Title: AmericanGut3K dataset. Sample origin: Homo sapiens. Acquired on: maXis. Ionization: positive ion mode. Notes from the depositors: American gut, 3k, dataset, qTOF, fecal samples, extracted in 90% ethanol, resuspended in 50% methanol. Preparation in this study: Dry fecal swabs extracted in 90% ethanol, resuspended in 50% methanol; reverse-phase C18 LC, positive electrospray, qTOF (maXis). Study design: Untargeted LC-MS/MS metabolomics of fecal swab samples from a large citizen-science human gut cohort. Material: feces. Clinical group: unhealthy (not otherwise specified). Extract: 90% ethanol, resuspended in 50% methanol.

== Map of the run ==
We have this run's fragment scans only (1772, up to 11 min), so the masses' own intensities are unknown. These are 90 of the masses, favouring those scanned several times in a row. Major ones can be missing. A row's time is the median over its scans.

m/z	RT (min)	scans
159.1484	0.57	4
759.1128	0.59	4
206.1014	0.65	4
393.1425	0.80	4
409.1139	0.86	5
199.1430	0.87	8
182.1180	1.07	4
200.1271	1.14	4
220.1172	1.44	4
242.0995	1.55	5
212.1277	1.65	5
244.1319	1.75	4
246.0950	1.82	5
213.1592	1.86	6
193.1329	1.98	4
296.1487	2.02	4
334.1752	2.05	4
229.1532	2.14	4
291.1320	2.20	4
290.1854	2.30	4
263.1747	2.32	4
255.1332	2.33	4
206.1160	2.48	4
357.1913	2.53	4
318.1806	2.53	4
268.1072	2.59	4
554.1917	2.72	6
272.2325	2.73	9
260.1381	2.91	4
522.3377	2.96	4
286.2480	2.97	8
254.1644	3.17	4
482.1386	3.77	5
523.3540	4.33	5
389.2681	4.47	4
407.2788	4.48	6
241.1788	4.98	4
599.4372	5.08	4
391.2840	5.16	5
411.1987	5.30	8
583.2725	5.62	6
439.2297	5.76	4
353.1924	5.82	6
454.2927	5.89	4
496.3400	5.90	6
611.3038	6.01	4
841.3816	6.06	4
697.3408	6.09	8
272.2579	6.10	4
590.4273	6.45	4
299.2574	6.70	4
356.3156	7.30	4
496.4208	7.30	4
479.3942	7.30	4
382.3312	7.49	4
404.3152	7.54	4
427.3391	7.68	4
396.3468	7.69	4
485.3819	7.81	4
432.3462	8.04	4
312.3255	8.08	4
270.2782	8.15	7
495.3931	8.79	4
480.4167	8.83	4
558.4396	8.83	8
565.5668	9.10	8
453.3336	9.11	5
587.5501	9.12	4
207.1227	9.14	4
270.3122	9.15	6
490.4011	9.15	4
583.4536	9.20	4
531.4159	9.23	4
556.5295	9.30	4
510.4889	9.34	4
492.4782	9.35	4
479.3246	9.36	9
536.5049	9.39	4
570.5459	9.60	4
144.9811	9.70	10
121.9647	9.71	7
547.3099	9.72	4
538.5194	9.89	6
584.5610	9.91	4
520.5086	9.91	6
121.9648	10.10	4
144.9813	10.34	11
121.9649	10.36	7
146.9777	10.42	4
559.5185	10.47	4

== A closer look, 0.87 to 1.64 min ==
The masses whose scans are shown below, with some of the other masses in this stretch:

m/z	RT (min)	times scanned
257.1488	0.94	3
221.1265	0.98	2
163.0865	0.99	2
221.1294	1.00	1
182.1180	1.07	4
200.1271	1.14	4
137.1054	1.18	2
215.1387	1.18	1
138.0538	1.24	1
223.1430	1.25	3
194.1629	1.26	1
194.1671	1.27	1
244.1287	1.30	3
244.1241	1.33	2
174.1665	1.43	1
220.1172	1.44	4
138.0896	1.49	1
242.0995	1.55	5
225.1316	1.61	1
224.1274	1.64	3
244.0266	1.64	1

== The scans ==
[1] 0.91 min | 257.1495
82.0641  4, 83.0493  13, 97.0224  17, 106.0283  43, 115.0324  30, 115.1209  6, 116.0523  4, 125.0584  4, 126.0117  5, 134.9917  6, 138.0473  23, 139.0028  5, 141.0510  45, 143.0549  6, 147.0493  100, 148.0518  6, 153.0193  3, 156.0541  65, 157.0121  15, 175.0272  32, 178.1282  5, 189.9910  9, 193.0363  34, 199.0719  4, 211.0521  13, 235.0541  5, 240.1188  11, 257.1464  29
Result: By mass alone: 156.0541 C9H6N3+, 83.0493 C5H7O+.

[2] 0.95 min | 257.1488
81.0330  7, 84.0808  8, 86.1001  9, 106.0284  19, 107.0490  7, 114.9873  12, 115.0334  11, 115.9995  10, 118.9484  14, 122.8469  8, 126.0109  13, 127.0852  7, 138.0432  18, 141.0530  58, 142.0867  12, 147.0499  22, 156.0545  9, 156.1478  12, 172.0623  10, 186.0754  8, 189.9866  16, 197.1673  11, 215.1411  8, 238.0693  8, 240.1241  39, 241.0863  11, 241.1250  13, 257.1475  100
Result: Ion formula probably C12H21N2O4+.

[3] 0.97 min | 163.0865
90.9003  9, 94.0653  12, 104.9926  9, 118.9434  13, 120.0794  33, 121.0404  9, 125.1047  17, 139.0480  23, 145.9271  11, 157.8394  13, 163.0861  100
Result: Tentatively Aminorex, NC1=NCC(c2ccccc2)O1 (C9H10N2O, [M+H]+).

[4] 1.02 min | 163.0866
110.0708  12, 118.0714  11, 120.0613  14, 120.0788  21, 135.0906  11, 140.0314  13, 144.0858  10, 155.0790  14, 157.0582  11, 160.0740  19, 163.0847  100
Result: Ion formula probably C9H11N2O+.

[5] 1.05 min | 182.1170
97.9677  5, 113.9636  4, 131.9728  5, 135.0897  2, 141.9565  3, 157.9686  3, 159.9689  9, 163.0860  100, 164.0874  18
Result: Ion formula probably C10H16NO2+.

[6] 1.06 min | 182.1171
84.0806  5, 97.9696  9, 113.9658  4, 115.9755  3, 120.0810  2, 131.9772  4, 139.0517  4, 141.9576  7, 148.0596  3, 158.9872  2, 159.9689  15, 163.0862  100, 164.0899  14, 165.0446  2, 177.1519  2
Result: Ion formula probably C10H16NO2+.

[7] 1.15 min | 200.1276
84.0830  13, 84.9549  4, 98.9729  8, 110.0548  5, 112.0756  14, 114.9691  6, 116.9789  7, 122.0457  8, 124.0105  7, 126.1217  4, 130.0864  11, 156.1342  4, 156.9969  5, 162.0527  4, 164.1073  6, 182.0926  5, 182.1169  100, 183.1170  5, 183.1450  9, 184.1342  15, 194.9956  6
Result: The ion is C10H18NO3+. Estimated probability 0.98.
Peaks: 112.0756: C6H10NO+ (C4H8O2 lost); 182.1169: C10H16NO2+ (H2O lost)

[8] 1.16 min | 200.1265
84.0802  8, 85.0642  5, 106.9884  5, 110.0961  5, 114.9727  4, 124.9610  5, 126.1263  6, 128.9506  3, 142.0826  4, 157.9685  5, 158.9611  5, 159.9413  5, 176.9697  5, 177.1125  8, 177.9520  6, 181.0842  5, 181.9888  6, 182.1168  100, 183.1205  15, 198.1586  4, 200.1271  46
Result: The ion is C10H18NO3+. This scan alone may not settle the call. Estimated probability 0.96.
Peaks: 84.0802: C5H10N+; 85.0642: C5H9O+; 110.0961: C7H12N+ (C3H6O3 lost); 126.1263: C8H16N+ (C2H2O3 lost); 182.1168: C10H16NO2+ (H2O lost); 200.1271: C10H18NO3+ (precursor)

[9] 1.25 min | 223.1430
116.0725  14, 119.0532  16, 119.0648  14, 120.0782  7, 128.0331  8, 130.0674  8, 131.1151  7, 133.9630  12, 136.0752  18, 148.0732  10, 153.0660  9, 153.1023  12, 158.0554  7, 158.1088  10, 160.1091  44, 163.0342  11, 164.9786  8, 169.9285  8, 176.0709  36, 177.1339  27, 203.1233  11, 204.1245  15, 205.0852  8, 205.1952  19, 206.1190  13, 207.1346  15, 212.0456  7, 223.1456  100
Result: By mass alone: 136.0752 C8H10NO+. Often a marker: 136.0752 (tyrosine immonium); isomers are possible.

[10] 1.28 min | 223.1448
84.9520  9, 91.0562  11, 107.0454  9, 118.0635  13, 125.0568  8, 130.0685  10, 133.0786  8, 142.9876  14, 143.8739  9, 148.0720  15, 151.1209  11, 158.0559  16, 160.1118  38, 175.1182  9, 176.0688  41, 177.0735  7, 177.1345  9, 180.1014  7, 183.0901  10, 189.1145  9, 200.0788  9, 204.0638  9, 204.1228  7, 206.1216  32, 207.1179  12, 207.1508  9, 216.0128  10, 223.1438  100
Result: By mass alone: 160.1118 C11H14N+.

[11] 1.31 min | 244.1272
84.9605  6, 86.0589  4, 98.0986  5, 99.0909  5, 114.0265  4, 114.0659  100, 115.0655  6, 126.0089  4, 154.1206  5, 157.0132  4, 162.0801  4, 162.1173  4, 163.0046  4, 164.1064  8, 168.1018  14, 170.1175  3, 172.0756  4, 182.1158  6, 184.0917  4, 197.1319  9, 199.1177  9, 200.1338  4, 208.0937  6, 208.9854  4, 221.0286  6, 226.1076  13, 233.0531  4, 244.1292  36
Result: By mass alone: 99.0909 C5H11N2+.

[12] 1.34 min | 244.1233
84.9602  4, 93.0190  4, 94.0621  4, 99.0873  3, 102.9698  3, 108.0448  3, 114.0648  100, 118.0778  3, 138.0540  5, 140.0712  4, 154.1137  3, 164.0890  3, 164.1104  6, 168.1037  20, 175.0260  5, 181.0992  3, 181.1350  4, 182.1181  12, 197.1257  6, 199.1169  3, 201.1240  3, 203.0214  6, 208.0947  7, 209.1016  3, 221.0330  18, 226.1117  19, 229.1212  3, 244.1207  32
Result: Mass differences fit H2O to 226.1117.

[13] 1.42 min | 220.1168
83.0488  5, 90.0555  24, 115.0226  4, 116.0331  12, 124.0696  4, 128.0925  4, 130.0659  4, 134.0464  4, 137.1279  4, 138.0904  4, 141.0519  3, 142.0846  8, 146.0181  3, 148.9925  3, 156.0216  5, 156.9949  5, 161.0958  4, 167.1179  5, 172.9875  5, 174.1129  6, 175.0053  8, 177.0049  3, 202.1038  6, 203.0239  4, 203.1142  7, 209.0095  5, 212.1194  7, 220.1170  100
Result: Ion formula probably C9H18NO5+.

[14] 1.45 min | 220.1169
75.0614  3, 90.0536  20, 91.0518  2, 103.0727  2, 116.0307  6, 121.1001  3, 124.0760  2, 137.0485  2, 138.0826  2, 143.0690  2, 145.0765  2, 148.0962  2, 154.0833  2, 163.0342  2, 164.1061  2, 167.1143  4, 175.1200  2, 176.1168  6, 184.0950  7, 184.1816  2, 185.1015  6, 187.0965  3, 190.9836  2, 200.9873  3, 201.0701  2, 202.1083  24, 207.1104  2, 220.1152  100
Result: Ion formula probably C9H18NO5+.

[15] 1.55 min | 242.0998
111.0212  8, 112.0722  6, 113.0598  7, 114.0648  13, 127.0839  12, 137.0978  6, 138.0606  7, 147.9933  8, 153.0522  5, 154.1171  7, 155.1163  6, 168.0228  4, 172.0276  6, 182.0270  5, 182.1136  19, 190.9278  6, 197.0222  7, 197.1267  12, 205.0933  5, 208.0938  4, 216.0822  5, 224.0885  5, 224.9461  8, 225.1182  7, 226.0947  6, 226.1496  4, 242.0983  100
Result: The ion is C9H17NNaO5+. Another ion of the same compound would help confirm this.

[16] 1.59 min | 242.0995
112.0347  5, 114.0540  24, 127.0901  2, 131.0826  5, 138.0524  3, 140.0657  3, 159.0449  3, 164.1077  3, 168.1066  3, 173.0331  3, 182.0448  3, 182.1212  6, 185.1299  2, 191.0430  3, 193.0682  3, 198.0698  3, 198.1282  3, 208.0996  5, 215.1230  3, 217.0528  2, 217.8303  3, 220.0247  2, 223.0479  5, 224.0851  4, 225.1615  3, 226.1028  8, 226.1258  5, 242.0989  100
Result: Ion formula probably C9H17NNaO5+.

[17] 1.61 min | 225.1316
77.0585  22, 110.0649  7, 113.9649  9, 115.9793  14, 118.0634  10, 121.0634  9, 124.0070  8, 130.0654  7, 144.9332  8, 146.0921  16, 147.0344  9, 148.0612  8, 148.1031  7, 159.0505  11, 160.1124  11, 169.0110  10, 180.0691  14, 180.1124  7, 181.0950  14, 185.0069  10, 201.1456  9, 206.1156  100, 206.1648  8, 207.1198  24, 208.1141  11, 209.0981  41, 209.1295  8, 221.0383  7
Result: Ion formula probably C12H18NO3+. What was isolated is the M+1 isotope of that ion.

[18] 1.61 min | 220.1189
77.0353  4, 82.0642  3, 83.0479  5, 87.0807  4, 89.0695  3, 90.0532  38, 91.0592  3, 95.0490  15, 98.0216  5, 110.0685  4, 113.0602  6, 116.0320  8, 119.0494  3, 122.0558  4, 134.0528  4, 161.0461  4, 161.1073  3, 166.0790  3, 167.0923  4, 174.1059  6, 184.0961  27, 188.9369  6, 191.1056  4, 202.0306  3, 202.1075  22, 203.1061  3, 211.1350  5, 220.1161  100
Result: Ion formula probably C9H18NO5+. This scan alone may not settle the call.

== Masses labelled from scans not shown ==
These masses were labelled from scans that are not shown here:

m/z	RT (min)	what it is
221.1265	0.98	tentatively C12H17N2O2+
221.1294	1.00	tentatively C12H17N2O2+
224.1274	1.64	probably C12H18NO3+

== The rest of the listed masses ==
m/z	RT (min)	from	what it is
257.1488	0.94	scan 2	tentatively C12H21N2O4+
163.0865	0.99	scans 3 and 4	tentatively Aminorex, C9H10N2O [M+H]+
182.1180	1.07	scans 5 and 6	tentatively C10H16NO2+
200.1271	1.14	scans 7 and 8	C10H18NO3+
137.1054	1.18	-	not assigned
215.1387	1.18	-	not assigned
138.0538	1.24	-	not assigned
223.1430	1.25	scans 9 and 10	not assigned
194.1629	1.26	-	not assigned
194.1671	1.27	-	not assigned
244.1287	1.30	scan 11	not assigned
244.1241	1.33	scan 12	not assigned
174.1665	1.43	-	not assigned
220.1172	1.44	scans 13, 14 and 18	tentatively C9H18NO5+
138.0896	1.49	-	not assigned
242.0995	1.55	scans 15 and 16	probably C9H17NNaO5+
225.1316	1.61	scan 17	perhaps an isotope peak of C12H18NO3+
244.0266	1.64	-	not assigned